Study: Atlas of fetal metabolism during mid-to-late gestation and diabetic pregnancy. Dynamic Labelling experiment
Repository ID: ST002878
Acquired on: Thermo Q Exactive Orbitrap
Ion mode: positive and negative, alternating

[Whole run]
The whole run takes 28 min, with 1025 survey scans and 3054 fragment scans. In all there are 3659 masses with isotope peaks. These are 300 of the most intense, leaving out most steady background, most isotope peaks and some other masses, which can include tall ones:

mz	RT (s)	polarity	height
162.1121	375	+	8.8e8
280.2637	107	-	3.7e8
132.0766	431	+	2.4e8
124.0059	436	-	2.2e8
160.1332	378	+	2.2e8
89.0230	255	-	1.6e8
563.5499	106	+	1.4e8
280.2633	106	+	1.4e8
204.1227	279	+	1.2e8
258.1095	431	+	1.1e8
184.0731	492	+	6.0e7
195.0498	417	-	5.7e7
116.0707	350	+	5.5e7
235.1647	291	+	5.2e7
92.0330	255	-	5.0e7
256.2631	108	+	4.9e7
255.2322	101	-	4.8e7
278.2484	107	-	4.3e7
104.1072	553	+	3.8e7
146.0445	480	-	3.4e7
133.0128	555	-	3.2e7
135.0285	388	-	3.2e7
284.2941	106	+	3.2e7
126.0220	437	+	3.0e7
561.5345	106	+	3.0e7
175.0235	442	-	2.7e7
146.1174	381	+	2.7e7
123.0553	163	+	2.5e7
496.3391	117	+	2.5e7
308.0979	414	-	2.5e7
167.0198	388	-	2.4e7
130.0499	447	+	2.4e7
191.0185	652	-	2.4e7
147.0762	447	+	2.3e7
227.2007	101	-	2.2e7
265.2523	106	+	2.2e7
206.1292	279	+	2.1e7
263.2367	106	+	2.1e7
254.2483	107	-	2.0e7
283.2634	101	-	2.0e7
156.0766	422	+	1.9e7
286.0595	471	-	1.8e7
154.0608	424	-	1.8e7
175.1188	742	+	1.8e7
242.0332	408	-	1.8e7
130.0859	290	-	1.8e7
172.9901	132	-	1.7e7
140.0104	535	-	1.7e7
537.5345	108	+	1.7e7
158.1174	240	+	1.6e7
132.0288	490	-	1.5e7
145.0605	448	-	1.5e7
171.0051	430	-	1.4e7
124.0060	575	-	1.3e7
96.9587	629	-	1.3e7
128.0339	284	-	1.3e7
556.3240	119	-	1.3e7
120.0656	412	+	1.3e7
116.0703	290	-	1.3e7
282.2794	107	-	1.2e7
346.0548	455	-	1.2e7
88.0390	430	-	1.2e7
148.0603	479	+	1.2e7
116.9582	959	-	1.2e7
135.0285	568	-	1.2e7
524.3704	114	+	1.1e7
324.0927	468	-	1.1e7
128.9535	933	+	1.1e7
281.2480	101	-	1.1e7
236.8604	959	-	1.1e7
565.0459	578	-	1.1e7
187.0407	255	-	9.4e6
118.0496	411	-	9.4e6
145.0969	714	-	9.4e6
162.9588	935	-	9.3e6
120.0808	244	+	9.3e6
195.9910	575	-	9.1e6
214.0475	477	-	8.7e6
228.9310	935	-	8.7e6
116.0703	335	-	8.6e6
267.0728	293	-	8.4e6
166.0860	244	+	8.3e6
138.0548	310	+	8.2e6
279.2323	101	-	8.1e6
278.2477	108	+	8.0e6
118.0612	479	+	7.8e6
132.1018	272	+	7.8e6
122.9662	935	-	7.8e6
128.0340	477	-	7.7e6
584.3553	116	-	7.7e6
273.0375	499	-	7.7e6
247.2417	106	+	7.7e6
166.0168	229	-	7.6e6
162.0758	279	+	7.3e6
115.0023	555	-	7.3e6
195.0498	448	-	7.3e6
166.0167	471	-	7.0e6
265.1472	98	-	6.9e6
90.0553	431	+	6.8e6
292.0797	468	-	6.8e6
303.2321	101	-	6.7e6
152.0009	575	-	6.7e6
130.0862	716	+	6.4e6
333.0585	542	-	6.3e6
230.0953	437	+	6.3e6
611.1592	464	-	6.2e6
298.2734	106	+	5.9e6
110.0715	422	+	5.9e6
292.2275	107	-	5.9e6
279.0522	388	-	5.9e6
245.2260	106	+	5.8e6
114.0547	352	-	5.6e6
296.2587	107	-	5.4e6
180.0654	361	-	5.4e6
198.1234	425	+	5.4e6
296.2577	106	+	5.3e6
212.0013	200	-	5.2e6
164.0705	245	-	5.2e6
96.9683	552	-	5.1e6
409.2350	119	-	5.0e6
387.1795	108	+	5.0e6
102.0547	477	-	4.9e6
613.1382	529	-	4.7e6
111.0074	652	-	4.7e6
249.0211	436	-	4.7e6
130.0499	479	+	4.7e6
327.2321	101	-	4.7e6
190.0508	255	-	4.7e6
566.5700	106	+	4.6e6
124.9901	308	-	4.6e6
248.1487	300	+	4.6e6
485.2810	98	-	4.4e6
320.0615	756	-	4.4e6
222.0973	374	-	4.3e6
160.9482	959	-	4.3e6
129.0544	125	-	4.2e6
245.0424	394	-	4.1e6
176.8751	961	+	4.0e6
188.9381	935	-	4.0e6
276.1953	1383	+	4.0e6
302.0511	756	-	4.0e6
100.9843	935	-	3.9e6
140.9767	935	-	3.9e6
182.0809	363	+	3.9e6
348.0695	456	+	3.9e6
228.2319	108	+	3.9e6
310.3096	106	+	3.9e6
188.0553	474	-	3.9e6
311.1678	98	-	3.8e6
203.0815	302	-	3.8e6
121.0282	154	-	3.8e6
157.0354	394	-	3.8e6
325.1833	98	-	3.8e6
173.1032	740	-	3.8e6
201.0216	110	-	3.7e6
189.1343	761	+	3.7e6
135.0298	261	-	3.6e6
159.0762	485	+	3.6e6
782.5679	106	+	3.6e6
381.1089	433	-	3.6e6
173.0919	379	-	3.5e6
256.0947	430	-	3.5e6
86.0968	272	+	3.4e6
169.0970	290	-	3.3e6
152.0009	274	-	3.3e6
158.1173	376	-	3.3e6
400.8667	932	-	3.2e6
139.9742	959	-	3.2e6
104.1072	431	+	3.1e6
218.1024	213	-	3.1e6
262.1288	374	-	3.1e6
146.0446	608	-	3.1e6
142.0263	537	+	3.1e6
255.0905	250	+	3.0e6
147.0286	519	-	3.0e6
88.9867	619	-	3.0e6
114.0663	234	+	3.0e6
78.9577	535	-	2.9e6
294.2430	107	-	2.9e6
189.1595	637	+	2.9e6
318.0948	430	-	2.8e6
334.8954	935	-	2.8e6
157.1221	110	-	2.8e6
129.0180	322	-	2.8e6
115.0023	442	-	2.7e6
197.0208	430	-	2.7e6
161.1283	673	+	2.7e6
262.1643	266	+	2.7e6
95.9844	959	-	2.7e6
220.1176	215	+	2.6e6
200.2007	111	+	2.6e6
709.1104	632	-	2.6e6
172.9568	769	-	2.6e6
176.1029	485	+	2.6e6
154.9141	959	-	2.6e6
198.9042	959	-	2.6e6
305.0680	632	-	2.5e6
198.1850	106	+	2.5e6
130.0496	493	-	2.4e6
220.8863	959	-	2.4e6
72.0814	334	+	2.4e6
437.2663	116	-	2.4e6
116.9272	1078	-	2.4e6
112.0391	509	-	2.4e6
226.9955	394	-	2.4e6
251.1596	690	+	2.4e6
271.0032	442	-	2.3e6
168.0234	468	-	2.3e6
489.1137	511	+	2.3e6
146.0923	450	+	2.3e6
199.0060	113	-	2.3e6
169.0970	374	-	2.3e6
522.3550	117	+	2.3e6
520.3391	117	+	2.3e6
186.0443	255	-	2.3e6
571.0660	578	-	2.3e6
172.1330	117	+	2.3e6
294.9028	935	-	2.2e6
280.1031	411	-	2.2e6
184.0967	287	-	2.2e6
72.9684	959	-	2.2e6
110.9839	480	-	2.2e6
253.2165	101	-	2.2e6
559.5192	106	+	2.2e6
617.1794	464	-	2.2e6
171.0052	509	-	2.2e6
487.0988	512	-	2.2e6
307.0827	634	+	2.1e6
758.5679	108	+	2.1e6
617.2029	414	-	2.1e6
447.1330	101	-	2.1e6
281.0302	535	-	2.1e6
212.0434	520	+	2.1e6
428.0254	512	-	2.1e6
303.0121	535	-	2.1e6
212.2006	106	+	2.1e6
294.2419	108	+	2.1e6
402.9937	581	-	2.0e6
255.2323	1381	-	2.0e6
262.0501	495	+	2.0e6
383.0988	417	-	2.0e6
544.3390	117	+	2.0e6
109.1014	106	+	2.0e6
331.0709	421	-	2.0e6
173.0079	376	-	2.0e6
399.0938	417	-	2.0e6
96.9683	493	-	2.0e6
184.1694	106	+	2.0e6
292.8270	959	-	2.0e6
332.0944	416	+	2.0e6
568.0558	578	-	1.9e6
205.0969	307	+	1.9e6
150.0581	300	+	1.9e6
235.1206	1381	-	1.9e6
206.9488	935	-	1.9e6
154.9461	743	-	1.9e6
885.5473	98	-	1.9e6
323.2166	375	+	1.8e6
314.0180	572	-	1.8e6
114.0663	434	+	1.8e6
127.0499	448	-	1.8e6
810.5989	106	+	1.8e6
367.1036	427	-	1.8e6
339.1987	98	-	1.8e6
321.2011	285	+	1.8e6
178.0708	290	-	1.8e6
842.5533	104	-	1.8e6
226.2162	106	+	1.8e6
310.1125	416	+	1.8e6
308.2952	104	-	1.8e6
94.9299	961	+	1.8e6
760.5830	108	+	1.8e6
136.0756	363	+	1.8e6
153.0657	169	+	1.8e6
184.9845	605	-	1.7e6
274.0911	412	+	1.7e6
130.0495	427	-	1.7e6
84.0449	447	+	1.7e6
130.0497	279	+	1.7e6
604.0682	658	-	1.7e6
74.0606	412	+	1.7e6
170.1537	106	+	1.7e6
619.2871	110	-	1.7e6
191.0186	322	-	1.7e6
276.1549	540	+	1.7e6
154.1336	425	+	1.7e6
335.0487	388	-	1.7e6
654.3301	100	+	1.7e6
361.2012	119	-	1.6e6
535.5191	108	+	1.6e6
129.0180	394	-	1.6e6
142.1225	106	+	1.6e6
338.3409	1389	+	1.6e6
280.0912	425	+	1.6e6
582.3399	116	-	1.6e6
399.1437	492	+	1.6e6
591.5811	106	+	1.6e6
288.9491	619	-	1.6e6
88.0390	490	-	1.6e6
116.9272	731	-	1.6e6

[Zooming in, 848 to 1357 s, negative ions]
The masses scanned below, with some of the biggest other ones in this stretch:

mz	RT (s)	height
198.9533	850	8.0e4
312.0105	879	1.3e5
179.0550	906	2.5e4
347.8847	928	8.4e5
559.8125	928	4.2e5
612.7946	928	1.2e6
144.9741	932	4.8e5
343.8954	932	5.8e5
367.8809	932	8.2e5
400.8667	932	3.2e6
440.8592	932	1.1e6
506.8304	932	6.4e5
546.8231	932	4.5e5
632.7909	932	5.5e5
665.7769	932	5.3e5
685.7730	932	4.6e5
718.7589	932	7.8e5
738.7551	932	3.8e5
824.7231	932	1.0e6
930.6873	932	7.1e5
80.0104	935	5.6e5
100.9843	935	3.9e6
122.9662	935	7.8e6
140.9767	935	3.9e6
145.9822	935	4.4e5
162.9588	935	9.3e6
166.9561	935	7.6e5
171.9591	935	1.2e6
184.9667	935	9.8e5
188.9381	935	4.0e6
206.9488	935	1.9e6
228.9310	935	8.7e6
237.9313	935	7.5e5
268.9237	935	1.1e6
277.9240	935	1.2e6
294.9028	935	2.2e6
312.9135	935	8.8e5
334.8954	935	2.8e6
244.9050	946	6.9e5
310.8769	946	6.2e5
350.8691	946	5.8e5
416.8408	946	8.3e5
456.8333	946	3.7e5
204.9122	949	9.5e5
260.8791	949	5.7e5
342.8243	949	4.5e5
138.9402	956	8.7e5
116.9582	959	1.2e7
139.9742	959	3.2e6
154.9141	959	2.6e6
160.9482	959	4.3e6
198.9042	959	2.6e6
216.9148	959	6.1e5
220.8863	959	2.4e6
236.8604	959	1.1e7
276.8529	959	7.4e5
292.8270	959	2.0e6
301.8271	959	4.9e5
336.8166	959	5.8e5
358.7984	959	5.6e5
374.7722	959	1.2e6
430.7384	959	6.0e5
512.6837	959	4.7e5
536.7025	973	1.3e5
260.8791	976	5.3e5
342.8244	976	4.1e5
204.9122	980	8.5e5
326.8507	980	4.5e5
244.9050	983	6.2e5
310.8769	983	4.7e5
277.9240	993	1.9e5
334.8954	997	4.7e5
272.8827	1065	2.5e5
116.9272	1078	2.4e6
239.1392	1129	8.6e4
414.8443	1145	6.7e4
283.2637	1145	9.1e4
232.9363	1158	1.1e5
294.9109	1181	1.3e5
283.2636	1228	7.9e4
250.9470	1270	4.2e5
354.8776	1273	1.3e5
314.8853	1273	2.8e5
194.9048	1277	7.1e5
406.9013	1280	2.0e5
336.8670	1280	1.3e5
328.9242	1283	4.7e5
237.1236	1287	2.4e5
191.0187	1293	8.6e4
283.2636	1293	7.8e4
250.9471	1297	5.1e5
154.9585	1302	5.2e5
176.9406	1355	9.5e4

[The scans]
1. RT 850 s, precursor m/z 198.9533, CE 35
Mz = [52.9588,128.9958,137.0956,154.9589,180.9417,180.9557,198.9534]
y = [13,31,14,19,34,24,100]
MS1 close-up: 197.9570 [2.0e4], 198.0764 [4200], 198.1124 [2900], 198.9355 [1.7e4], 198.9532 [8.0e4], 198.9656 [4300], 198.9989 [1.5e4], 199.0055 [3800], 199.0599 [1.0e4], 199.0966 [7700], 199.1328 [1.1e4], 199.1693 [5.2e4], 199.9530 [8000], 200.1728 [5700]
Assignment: Reads as inorganic or metal-containing ion. (p = 0.80) The spectrum may be mixed.

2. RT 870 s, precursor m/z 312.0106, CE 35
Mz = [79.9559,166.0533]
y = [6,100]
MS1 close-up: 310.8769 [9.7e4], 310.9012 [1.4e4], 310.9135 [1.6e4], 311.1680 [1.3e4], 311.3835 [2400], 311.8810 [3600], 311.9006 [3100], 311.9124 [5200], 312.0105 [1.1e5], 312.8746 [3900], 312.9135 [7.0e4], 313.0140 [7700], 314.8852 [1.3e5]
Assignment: Tentative formulas, best first: C11H10N3O4S2- 0.29. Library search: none.

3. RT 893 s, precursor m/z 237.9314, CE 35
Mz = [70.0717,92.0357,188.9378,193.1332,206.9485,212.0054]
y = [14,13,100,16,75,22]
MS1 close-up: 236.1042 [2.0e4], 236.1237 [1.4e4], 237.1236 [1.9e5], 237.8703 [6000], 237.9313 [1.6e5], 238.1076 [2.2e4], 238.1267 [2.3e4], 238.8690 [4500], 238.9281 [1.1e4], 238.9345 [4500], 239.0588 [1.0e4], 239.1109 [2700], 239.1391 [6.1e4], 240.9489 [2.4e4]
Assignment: Reads as inorganic or metal-containing ion. (p = 0.80)

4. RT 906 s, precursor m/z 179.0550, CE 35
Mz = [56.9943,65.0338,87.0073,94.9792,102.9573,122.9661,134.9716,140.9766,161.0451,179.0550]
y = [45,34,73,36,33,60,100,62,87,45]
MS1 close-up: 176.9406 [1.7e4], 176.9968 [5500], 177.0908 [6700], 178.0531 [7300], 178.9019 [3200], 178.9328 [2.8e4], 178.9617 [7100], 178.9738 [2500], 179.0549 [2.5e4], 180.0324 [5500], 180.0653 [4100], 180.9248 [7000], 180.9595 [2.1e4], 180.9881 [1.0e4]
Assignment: Ion formula probably C6H11O6-. This scan alone may not settle the call. Some main peaks are unassigned, so the spectrum may be mixed. The spectrum may be mixed.

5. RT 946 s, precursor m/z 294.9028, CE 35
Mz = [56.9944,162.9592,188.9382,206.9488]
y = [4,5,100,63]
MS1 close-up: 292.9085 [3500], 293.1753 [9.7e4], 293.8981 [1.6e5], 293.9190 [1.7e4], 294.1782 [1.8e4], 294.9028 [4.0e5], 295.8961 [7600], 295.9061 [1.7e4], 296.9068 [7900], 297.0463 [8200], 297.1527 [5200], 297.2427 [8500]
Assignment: Reads as inorganic or metal-containing ion. (p = 0.80)

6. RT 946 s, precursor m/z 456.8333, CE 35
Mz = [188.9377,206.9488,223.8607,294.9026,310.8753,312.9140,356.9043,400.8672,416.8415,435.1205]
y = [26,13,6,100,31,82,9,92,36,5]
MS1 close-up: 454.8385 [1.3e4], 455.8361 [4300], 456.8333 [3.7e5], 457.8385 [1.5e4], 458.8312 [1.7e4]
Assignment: Reads as inorganic or metal-containing ion. (p = 0.80)

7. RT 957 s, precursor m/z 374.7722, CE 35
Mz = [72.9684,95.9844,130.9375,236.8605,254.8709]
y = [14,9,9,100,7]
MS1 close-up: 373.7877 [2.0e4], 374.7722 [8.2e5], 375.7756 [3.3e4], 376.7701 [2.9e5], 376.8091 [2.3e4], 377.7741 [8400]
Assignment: Reads as inorganic or metal-containing ion. (p = 0.80)

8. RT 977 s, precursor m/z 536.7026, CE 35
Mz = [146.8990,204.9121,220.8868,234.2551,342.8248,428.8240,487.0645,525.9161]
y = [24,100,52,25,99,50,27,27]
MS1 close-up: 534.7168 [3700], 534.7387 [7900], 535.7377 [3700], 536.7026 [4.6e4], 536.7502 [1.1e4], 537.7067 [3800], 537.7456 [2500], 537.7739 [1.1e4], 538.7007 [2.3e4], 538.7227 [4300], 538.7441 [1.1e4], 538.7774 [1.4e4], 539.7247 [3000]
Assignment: Reads as inorganic or metal-containing ion. (p = 0.65)

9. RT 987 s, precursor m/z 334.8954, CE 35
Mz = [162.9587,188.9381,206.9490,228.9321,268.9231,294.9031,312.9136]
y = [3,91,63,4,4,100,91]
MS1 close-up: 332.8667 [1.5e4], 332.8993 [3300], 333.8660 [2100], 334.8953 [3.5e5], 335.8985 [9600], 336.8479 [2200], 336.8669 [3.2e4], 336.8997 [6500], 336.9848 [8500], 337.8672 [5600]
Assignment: Reads as inorganic or metal-containing ion. (p = 0.80)

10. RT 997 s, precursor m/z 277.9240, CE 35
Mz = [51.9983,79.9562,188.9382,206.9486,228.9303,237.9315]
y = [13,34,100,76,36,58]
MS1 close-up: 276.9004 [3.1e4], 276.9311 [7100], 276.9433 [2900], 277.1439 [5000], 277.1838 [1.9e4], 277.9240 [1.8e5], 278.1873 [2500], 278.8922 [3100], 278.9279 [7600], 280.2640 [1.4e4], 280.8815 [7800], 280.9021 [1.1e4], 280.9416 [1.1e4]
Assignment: Reads as inorganic or metal-containing ion. (p = 0.80)

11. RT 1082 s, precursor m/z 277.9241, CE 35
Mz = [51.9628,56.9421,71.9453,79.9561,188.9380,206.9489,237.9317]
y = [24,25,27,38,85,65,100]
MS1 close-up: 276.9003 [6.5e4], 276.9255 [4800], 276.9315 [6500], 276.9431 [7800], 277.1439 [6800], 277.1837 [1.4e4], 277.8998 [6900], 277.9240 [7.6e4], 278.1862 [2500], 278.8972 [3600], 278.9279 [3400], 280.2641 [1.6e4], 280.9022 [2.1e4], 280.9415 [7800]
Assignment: Reads as inorganic or metal-containing ion. (p = 0.80)

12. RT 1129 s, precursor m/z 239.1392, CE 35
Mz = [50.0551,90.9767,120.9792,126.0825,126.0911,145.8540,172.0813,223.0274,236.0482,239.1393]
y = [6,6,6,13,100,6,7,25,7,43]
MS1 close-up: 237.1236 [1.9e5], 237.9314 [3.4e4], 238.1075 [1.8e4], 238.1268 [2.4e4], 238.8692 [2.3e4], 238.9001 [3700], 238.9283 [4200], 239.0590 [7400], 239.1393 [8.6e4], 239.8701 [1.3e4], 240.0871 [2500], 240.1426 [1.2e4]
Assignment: Ion formula probably C12H19N2O3-.

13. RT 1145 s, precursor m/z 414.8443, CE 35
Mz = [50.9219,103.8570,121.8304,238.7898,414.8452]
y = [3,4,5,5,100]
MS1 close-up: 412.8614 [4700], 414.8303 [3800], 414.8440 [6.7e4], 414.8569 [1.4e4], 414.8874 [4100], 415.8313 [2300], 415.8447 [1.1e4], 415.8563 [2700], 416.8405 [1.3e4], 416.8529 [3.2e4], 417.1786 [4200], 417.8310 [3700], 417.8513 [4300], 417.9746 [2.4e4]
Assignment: Reads as inorganic or metal-containing ion. (p = 0.65)

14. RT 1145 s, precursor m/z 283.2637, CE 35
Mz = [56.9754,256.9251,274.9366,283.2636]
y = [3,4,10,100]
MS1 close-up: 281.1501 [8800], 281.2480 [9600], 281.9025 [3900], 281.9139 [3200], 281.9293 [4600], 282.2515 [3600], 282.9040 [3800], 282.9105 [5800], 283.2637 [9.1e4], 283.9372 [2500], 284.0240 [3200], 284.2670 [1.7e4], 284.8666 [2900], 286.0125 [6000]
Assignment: Composition C18H35O2-; not identified further.

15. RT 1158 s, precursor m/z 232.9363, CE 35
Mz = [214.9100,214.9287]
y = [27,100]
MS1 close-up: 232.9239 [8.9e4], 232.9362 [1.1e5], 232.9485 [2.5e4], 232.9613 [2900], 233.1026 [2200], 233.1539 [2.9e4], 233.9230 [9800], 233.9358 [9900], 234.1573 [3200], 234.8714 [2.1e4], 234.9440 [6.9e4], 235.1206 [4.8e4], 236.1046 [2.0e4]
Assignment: Reads as inorganic or metal-containing ion. (p = 0.65) The spectrum may be mixed.

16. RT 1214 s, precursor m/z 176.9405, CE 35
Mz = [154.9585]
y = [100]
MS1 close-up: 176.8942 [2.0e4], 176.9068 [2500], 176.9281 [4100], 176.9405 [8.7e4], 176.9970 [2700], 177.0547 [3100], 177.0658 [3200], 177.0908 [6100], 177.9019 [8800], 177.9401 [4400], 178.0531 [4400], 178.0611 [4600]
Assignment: Reads as inorganic or metal-containing ion. (p = 0.80)

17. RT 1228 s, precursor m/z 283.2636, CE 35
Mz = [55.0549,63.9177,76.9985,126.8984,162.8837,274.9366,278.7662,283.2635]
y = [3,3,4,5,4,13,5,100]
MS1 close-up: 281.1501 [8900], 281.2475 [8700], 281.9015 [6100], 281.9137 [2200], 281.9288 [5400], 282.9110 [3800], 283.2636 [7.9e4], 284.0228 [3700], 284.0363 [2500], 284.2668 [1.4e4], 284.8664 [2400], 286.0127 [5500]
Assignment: Composition C18H35O2-; not identified further.

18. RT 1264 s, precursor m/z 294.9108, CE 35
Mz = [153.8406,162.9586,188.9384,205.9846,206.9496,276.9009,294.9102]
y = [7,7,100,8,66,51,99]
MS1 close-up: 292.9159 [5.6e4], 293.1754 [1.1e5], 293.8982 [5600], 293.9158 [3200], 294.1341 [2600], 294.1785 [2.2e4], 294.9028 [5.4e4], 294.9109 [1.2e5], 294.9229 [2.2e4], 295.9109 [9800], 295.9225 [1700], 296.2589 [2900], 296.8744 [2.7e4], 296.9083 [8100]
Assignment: Reads as inorganic or metal-containing ion. (p = 0.80)

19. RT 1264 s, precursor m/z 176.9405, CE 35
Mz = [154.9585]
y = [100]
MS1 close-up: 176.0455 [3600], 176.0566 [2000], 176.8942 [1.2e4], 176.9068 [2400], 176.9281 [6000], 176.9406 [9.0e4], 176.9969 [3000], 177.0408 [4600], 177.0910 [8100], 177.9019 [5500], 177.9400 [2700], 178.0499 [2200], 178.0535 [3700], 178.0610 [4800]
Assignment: Reads as inorganic or metal-containing ion. (p = 0.65)

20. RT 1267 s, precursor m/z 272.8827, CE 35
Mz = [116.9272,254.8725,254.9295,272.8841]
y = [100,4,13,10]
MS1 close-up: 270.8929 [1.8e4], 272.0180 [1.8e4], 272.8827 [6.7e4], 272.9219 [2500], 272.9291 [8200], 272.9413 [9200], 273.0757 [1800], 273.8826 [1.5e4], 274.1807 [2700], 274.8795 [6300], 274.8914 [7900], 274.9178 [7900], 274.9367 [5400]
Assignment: Reads as inorganic or metal-containing ion. (p = 0.65)

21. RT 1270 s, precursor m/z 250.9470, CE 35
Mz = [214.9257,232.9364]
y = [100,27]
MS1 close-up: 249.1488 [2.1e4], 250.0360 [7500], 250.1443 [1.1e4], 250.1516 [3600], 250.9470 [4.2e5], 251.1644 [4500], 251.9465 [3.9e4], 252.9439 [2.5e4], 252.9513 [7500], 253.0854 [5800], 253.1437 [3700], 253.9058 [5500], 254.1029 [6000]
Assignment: Reads as inorganic or metal-containing ion. (p = 0.80)

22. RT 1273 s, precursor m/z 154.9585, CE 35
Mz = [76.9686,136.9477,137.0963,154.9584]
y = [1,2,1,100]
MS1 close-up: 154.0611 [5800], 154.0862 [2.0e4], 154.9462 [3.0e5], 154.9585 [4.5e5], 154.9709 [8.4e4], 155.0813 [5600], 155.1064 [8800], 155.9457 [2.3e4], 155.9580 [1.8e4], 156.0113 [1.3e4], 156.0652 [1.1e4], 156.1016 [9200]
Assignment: Reads as inorganic or metal-containing ion. (p = 0.80)

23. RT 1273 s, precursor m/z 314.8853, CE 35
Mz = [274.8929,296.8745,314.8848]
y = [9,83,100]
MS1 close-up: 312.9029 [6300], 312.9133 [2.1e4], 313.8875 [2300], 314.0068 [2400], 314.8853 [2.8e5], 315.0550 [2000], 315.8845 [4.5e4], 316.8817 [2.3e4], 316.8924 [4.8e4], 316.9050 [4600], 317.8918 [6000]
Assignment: Reads as inorganic or metal-containing ion. (p = 0.65)

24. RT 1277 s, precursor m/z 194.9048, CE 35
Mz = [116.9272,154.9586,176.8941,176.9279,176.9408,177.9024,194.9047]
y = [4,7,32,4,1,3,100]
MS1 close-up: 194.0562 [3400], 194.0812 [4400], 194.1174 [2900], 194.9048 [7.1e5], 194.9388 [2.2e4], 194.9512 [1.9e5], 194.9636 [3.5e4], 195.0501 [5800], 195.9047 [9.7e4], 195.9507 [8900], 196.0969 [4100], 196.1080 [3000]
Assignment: Reads as inorganic or metal-containing ion. (p = 0.80)

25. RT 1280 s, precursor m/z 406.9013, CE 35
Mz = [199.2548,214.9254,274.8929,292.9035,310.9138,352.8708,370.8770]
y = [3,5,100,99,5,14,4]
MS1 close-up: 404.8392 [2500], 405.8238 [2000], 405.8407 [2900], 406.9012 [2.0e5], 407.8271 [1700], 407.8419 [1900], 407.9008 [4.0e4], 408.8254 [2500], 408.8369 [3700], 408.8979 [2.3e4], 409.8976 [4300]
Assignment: Reads as inorganic or metal-containing ion. (p = 0.80)

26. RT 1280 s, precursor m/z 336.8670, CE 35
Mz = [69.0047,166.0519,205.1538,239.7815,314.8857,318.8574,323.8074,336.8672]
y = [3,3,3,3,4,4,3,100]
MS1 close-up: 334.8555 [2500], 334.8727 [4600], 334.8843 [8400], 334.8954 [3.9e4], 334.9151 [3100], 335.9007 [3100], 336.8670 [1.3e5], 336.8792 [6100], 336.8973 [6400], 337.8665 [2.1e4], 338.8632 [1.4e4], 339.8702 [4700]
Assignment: Reads as inorganic or metal-containing ion. This scan alone may not settle the call. (p = 0.78)

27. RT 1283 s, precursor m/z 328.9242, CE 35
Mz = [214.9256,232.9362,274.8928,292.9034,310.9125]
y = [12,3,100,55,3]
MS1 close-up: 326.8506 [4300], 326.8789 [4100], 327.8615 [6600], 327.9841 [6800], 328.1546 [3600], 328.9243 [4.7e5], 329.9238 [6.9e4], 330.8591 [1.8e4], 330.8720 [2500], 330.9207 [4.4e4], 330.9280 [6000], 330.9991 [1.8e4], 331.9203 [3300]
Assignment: Reads as inorganic or metal-containing ion. (p = 0.80)

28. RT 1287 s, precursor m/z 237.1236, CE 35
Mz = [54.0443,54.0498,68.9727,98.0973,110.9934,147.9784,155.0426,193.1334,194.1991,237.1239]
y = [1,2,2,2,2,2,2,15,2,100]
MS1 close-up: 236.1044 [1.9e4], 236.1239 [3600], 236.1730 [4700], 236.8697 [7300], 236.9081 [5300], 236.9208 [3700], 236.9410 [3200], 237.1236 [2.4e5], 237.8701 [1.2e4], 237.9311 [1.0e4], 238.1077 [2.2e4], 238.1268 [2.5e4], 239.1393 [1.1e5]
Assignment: Composition C12H17N2O3-; not identified further. This scan alone may not settle the call.

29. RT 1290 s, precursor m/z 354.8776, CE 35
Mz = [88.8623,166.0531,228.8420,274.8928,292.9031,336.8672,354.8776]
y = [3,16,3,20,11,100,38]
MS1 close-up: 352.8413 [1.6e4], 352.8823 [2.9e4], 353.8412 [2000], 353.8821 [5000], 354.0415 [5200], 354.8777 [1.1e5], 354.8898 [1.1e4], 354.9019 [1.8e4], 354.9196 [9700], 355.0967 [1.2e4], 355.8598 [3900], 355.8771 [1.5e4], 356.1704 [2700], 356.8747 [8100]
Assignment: Reads as inorganic or metal-containing ion. (p = 0.80)

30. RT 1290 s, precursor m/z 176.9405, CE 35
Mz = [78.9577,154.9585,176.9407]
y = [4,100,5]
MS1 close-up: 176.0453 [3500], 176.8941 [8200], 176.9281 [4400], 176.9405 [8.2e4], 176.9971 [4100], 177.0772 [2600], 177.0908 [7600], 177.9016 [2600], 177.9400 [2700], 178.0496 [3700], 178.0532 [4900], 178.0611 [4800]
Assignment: Reads as inorganic or metal-containing ion. (p = 0.65)

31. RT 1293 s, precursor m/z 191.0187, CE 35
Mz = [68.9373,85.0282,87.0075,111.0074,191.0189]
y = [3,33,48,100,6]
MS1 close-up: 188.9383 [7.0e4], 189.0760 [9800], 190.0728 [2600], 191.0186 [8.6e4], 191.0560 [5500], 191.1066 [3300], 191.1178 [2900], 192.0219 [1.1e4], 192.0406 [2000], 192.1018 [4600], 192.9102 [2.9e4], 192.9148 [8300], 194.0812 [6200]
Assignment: Composition C6H7O7-; not identified further. This scan alone may not settle the call.

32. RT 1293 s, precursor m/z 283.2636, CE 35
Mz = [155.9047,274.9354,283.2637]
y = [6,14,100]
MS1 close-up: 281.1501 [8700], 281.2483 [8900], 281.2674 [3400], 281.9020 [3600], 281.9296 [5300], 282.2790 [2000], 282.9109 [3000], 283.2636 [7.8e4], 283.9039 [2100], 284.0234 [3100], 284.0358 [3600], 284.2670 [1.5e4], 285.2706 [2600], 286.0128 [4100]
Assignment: Composition C18H35O2-; not identified further. This scan alone may not settle the call.

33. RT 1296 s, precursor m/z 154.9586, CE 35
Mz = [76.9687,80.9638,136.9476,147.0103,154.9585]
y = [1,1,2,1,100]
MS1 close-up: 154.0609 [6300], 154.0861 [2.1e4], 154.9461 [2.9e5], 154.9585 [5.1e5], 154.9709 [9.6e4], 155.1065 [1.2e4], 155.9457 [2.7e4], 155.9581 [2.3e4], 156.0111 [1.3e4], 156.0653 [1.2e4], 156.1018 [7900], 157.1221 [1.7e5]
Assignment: Reads as inorganic or metal-containing ion. This scan alone may not settle the call. (p = 0.78)

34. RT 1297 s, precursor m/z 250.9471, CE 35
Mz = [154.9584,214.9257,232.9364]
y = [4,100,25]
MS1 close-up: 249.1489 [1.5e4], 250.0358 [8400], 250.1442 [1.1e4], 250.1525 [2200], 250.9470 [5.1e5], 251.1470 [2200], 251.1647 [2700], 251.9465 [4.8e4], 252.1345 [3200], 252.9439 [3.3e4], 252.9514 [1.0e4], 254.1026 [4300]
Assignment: Reads as inorganic or metal-containing ion. (p = 0.80)

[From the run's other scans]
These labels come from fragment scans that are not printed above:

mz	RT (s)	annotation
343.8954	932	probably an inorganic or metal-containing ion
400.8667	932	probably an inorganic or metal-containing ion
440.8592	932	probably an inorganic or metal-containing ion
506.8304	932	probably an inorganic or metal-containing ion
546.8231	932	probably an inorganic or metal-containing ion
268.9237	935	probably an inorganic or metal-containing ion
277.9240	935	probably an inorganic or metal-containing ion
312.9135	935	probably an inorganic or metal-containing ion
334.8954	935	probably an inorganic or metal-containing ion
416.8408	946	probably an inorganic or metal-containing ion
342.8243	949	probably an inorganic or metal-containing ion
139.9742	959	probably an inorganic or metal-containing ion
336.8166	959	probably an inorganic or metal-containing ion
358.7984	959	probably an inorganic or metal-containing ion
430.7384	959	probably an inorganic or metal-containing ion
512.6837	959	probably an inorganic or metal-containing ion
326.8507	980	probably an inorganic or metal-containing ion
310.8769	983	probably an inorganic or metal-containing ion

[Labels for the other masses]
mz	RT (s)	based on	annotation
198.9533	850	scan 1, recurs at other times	probably an inorganic or metal-containing ion (perhaps background, or a peak's tail)
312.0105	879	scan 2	unlabelled
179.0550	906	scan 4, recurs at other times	tentatively C6H11O6- (the spectrum may be mixed) (perhaps background, or a peak's tail)
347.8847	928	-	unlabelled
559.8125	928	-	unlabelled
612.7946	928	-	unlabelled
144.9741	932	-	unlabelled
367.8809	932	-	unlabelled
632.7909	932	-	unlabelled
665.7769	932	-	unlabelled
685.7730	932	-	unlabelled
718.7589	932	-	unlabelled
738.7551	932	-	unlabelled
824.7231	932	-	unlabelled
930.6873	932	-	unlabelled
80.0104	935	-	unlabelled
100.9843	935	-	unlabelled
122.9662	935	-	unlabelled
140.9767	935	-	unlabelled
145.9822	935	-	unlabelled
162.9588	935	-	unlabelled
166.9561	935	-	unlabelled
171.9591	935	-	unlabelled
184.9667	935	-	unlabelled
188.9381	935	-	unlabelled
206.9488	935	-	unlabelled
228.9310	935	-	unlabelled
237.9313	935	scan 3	probably an inorganic or metal-containing ion
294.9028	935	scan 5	probably an inorganic or metal-containing ion
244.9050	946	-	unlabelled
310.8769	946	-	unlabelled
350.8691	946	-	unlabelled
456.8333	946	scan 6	probably an inorganic or metal-containing ion
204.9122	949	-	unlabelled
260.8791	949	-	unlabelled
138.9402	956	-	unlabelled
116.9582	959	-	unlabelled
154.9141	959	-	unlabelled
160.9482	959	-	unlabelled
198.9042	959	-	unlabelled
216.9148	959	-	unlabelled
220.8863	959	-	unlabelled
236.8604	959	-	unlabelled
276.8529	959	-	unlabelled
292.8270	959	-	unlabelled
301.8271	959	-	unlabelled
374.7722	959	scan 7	probably an inorganic or metal-containing ion
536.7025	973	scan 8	probably an inorganic or metal-containing ion
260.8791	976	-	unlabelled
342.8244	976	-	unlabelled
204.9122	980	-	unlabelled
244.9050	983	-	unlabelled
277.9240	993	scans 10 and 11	probably an inorganic or metal-containing ion
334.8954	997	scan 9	probably an inorganic or metal-containing ion
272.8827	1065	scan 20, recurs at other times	probably an inorganic or metal-containing ion (perhaps background, or a peak's tail)
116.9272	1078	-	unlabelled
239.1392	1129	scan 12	tentatively C12H19N2O3-
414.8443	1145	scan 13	probably an inorganic or metal-containing ion
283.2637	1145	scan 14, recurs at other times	probably C18H35O2- (perhaps background, or a peak's tail)
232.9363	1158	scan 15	probably an inorganic or metal-containing ion
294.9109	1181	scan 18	probably an inorganic or metal-containing ion
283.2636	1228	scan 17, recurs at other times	probably C18H35O2- (perhaps background, or a peak's tail)
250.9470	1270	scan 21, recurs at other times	probably an inorganic or metal-containing ion (perhaps background, or a peak's tail)
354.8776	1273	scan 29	probably an inorganic or metal-containing ion
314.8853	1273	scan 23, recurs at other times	probably an inorganic or metal-containing ion (perhaps background, or a peak's tail)
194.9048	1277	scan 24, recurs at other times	probably an inorganic or metal-containing ion (perhaps background, or a peak's tail)
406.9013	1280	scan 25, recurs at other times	probably an inorganic or metal-containing ion (perhaps background, or a peak's tail)
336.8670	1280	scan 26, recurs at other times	probably an inorganic or metal-containing ion (perhaps background, or a peak's tail)
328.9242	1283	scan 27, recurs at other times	probably an inorganic or metal-containing ion (perhaps background, or a peak's tail)
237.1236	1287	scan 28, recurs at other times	probably C12H17N2O3- (perhaps background, or a peak's tail)
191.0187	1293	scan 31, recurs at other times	probably C6H7O7- (perhaps background, or a peak's tail)
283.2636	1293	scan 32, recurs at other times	probably C18H35O2- (perhaps background, or a peak's tail)
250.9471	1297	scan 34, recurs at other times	probably an inorganic or metal-containing ion (perhaps background, or a peak's tail)
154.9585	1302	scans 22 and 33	probably an inorganic or metal-containing ion
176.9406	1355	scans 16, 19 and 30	probably an inorganic or metal-containing ion